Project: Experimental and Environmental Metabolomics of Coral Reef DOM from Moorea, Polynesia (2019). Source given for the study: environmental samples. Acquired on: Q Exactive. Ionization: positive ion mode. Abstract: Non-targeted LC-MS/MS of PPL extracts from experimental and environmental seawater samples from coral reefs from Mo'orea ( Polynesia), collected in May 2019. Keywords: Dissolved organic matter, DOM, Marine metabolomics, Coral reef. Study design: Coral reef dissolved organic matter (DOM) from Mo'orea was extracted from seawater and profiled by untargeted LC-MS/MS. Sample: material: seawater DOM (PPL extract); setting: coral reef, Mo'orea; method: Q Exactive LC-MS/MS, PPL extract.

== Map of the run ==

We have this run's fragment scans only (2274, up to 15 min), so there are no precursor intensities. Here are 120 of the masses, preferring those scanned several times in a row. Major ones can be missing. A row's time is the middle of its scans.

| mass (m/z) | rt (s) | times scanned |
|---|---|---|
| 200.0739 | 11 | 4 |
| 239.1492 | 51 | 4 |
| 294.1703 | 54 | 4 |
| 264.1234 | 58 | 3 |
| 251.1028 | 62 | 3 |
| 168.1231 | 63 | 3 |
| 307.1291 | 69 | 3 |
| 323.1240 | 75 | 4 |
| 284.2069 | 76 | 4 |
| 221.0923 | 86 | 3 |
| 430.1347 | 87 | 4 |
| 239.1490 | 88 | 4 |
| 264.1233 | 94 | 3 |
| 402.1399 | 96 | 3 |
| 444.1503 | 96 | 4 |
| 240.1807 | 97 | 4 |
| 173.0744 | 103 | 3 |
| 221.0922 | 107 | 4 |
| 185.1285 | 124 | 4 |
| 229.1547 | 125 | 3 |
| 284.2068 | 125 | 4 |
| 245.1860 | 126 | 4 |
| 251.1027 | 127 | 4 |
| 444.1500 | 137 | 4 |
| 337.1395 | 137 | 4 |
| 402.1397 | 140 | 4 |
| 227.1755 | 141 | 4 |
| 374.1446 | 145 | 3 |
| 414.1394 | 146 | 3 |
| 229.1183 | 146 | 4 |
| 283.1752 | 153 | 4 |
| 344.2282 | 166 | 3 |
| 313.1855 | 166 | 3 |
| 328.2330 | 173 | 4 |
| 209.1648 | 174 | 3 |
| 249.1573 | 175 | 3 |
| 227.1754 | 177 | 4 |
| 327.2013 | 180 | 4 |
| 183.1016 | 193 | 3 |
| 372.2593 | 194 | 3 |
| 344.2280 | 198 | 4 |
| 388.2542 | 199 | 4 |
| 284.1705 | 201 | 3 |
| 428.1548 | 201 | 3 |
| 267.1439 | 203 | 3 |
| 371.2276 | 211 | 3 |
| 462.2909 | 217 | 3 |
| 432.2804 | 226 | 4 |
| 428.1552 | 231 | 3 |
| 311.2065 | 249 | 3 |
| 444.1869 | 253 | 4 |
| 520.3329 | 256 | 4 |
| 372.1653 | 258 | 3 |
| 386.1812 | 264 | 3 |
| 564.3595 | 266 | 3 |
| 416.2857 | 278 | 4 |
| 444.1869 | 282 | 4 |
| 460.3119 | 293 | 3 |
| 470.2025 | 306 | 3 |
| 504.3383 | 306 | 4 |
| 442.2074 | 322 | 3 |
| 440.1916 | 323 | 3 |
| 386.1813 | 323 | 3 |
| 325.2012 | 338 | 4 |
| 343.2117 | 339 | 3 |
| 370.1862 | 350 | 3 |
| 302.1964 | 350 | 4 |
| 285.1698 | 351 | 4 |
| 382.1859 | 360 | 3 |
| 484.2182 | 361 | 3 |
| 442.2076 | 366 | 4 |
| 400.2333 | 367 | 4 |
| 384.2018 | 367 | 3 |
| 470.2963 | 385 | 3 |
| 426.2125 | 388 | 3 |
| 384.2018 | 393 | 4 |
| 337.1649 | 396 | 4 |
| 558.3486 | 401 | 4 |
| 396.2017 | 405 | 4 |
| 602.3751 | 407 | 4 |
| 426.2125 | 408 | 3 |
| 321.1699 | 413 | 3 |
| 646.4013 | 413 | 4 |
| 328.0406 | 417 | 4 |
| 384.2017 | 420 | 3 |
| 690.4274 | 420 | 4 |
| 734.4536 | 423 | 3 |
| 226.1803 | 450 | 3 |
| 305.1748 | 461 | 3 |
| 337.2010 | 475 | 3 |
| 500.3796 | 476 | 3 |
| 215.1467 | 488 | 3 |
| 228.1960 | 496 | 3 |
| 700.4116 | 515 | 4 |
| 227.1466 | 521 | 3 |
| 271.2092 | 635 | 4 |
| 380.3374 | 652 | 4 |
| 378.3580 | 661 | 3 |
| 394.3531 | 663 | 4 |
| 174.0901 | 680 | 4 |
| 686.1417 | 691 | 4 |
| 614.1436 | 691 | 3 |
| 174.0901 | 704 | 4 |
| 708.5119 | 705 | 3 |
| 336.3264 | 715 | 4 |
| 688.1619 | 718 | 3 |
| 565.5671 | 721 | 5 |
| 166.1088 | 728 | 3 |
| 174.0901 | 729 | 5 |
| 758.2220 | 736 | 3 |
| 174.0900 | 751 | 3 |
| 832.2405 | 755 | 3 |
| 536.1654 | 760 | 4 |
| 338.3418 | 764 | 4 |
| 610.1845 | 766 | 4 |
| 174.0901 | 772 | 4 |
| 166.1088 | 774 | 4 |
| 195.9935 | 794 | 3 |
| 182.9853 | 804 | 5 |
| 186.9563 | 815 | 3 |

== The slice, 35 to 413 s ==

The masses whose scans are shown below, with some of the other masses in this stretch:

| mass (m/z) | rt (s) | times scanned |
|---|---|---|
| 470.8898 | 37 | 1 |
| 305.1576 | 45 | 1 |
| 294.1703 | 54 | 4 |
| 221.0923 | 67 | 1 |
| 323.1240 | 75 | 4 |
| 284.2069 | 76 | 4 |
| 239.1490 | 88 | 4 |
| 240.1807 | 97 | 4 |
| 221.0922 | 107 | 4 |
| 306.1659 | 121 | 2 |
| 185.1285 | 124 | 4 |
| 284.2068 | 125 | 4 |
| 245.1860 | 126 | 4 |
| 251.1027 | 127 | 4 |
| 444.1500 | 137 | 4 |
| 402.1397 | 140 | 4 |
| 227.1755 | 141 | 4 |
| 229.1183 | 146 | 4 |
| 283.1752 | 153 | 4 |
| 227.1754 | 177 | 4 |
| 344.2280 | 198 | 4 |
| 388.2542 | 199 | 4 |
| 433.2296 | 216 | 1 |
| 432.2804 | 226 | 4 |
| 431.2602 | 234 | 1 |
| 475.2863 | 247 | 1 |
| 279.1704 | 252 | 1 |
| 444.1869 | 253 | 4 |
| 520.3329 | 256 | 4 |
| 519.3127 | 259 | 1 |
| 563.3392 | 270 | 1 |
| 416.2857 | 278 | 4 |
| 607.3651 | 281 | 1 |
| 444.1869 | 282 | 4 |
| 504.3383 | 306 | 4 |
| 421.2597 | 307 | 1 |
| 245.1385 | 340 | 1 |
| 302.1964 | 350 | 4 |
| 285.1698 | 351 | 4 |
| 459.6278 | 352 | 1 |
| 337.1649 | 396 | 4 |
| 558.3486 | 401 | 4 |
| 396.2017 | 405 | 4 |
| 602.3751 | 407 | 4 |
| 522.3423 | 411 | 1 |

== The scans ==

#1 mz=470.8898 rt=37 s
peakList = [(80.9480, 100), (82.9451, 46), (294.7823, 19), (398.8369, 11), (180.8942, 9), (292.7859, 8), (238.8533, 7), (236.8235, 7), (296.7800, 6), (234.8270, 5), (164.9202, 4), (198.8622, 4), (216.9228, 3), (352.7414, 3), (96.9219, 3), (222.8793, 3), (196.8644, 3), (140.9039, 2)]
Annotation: Reads as inorganic or metal-containing ion.

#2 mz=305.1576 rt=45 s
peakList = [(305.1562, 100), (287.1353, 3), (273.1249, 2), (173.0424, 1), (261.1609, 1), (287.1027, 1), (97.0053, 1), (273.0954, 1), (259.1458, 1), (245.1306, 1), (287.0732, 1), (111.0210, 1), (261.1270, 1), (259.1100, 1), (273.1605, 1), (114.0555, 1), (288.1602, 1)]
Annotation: The ion is C12H26NaO7+. A better scan would help confirm this.

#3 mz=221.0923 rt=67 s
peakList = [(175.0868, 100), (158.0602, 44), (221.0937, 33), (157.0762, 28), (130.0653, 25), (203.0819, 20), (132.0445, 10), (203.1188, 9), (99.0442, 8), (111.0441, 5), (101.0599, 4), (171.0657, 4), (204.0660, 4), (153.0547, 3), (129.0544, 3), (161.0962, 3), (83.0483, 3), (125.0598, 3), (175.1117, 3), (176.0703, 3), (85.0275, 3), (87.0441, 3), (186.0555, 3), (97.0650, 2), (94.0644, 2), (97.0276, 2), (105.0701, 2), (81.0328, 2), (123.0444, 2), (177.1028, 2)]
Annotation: [M+H]+ of C11H12N2O3; best candidate, uncertain: Oxindolylalanine, NC(CC1C(=O)Nc2ccccc21)C(=O)O.
Ranked candidates for C11H12N2O3 [M+H]+: Oxindolylalanine, NC(CC1C(=O)Nc2ccccc21)C(=O)O (0.61); O=C(O)C1CC2c3ccccc3NOC2N1 (0.04); 2-(3-amino-2-oxo-3,4-dihydro-1H-quinolin-4-yl)acetic acid, NC1C(=O)Nc2ccccc2C1CC(=O)O (0.04); O=C(O)C1CC2(O)c3ccccc3NC2N1 (0.03); none of these (0.28)

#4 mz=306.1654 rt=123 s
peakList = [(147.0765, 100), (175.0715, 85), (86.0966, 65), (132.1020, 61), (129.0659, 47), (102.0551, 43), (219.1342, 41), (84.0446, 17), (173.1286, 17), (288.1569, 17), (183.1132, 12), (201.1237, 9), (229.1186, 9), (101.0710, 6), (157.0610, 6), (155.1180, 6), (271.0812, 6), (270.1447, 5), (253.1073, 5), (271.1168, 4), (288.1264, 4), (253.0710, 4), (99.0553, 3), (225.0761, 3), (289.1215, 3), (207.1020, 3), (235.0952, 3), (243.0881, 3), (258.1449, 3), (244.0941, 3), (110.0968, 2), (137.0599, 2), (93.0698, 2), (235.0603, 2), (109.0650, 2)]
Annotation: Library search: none. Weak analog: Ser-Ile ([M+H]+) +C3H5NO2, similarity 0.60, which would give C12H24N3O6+. Candidate ion formulas, none certain: C12H24N3O6+ 0.63. The first would be C12H23N3O6 as [M+H]+. Fragments with one fitting formula: 147.0765 C5H11N2O3+, 132.1020 C6H14NO2+, 129.0659 C5H9N2O2+, 102.0551 C4H8NO2+, 86.0966 C5H12N+. Often a marker: 86.0966 (leucine or isoleucine immonium); isomers are possible.

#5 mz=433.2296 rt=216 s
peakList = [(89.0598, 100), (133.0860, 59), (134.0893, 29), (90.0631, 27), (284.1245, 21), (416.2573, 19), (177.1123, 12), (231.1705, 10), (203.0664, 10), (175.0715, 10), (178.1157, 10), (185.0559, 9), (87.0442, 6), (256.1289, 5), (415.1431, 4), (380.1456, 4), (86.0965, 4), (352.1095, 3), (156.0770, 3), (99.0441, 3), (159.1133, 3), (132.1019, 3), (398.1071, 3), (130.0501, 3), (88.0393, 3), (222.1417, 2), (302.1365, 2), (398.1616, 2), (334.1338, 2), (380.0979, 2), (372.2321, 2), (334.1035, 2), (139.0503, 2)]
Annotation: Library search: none. Formula: undetermined. Fragments with one fitting formula: 133.0860 C6H13O3+, 89.0598 C4H9O2+, 87.0442 C4H7O2+. Often a marker: 133.0860 (polyethylene glycol unit), 89.0598 (polyethylene glycol unit); isomers are possible.

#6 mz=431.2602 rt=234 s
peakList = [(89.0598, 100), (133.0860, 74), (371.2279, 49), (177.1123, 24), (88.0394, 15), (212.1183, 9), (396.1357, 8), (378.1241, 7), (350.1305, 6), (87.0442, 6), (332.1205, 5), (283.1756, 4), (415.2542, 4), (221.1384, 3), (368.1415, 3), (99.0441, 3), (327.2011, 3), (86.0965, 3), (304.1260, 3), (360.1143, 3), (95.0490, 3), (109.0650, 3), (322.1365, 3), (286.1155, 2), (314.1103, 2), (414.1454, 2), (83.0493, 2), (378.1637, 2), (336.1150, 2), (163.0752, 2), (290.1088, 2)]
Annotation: C17H39N2O10+; most likely C17H35NO10 as [M+NH4]+. No structure assigned.
Ranked candidates for C17H35NO10 [M+NH4]+: NC(=O)OCCOCCOCCOCCOCCOCCOCCOCCO (in silico) (0.22); none of these (0.78)

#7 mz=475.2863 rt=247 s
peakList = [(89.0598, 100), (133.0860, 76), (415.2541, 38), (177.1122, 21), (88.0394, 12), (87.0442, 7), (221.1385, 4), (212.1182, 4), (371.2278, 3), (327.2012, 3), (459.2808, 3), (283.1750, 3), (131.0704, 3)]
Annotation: [M+NH4]+ of C19H39NO11, probably NC(=O)OCCOCCOCCOCCOCCOCCOCCOCCOCCO.
Ranked candidates for C19H39NO11 [M+NH4]+: NC(=O)OCCOCCOCCOCCOCCOCCOCCOCCOCCO (0.73); none of these (0.27)

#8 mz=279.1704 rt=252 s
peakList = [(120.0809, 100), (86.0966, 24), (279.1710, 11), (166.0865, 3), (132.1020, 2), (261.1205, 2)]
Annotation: Tentatively H-Phe-Leu-OH, CC(C)CC(NC(=O)C(N)Cc1ccccc1)C(=O)O or a related isomer (C15H22N2O3, [M+H]+).

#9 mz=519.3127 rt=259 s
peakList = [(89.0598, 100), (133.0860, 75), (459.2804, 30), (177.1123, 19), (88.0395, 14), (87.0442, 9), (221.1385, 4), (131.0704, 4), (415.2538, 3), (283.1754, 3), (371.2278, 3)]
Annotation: C21H47N2O12+; most likely C21H43NO12 as [M+NH4]+. No structure assigned.
Ranked candidates for C21H43NO12 [M+NH4]+: NC(=O)OCCOCCOCCOCCOCCOCCOCCOCCOCCOCCO (in silico) (0.22); none of these (0.78)

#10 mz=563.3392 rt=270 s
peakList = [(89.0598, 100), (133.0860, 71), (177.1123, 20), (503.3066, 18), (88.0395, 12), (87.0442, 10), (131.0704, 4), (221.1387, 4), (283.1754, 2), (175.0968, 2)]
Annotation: C23H51N2O13+; most likely C23H47NO13 as [M+NH4]+. No structure assigned.
Ranked candidates for C23H47NO13 [M+NH4]+: NC(=O)OCCOCCOCCOCCOCCOCCOCCOCCOCCOCCOCCO (in silico) (0.21); none of these (0.79)

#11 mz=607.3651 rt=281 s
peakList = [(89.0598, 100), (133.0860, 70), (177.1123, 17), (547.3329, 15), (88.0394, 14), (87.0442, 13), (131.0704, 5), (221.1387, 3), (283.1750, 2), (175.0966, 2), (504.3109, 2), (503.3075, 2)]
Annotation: C25H55N2O14+; most likely C25H51NO14 as [M+NH4]+. No structure assigned.
Ranked candidates for C25H51NO14 [M+NH4]+: NC(=O)OCCOCCOCCOCCOCCOCCOCCOCCOCCOCCOCCOCCO (in silico) (0.16); none of these (0.84)

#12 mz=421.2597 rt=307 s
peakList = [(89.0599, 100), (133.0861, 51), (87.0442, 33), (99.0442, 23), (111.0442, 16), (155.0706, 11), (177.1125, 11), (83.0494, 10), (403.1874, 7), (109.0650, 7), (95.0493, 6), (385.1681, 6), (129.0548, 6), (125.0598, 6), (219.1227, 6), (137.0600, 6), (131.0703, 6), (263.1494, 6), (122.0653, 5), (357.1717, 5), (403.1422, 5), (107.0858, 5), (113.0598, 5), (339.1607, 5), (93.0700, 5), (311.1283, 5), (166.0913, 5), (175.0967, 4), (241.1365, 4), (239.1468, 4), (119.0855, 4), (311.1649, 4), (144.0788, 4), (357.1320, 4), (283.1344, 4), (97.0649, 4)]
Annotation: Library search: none. Candidate ion formulas, none certain: C24H37O6+ 0.29. Fragments with one fitting formula: 133.0861 C6H13O3+, 111.0442 C6H7O2+, 99.0442 C5H7O2+, 89.0599 C4H9O2+, 87.0442 C4H7O2+. Often a marker: 133.0861 (polyethylene glycol unit), 89.0599 (polyethylene glycol unit); isomers are possible.

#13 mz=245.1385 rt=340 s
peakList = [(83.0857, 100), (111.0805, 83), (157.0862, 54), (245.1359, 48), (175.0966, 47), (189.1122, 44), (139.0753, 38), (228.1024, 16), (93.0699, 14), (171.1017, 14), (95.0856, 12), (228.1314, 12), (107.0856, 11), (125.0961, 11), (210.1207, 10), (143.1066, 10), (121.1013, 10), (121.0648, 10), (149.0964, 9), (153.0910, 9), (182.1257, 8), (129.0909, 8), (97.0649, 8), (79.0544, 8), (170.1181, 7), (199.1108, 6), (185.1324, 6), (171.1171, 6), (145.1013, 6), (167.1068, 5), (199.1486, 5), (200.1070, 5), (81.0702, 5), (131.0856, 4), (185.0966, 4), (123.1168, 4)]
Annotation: C12H21O5+; most likely C12H20O5 as [M+H]+. No structure assigned.

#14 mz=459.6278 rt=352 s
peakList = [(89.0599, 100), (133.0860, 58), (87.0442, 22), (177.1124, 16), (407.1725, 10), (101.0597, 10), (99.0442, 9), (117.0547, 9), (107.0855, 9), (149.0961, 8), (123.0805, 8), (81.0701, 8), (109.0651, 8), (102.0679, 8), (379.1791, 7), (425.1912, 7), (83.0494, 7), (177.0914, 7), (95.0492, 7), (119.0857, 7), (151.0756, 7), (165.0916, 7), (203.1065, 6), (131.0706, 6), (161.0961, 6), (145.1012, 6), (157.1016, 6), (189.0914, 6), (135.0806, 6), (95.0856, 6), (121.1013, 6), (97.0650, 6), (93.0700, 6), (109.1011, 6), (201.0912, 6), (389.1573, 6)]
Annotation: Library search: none. Formula: undetermined. Fragments with one fitting formula: 133.0860 C6H13O3+, 101.0597 C5H9O2+, 99.0442 C5H7O2+, 89.0599 C4H9O2+, 87.0442 C4H7O2+. Often a marker: 133.0860 (polyethylene glycol unit), 89.0599 (polyethylene glycol unit); isomers are possible.

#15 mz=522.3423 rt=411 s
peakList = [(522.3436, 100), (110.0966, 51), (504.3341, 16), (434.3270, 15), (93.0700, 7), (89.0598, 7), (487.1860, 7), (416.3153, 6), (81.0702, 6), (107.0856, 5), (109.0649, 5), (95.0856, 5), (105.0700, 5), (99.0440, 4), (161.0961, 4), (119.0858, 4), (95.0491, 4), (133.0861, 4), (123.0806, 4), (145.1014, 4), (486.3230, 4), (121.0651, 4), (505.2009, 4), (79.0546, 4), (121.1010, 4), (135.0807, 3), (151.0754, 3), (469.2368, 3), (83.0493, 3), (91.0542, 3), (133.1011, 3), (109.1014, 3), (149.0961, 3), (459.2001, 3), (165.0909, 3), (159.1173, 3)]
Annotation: C29H48NO7+; most likely C29H47NO7 as [M+H]+. No structure assigned.

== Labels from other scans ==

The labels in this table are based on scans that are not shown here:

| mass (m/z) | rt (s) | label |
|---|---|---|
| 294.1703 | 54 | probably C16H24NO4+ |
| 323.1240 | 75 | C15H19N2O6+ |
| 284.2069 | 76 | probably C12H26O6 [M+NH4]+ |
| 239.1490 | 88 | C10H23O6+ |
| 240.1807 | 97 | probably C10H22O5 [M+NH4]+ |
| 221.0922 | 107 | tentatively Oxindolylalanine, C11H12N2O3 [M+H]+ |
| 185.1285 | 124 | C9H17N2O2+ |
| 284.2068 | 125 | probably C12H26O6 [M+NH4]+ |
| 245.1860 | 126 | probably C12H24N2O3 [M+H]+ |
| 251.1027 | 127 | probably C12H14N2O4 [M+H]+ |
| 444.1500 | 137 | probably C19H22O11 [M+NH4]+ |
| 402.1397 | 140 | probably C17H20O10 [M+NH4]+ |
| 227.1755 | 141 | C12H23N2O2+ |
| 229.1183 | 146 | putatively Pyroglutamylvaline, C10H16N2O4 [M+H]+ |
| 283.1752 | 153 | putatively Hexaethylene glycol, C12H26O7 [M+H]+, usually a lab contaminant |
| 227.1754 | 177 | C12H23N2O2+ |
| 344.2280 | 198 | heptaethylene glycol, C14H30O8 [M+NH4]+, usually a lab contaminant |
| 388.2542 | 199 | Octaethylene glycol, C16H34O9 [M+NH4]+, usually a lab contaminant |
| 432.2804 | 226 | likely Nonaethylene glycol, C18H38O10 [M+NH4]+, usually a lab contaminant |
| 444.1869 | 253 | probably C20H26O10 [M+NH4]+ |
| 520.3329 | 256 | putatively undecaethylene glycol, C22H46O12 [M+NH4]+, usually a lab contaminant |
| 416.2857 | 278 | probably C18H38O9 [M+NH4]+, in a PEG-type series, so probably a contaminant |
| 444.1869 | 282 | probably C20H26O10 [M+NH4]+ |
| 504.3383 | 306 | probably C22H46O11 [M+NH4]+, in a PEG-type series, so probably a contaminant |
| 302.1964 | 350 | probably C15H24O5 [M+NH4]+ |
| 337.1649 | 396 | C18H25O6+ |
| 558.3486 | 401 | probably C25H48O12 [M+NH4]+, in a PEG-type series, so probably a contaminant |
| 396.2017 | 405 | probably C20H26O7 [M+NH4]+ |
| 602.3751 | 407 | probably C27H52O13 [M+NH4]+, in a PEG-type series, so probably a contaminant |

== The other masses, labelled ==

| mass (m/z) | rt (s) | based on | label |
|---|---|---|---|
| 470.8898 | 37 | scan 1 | probably an inorganic or metal-containing ion |
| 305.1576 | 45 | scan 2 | probably C12H26NaO7+ |
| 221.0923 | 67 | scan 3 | tentatively Oxindolylalanine, C11H12N2O3 [M+H]+ |
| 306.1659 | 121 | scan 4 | unlabelled |
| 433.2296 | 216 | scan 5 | unlabelled |
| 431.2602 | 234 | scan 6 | probably C17H35NO10 [M+NH4]+ |
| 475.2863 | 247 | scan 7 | likely NC(=O)OCCOCCOCCOCCOCCOCCOCCOCCOCCO, C19H39NO11 [M+NH4]+, usually a lab contaminant |
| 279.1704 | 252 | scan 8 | tentatively H-Phe-Leu-OH or an isomer, C15H22N2O3 [M+H]+ |
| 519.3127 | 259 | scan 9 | probably C21H43NO12 [M+NH4]+ |
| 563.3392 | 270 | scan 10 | probably C23H47NO13 [M+NH4]+ |
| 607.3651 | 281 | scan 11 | probably C25H51NO14 [M+NH4]+ |
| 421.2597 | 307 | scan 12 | unlabelled |
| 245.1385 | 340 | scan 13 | probably C12H20O5 [M+H]+ |
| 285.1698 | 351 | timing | probably [M+H]+ of the molecule that gives 302.1964 (C15H24O5) |
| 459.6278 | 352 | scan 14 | unlabelled |
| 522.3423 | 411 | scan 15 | probably C29H47NO7 [M+H]+ |

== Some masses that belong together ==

- At 350 s, 2 masses probably come from one molecule, C15H24O5: 302.1964 [M+NH4]+ and 285.1698 [M+H]+.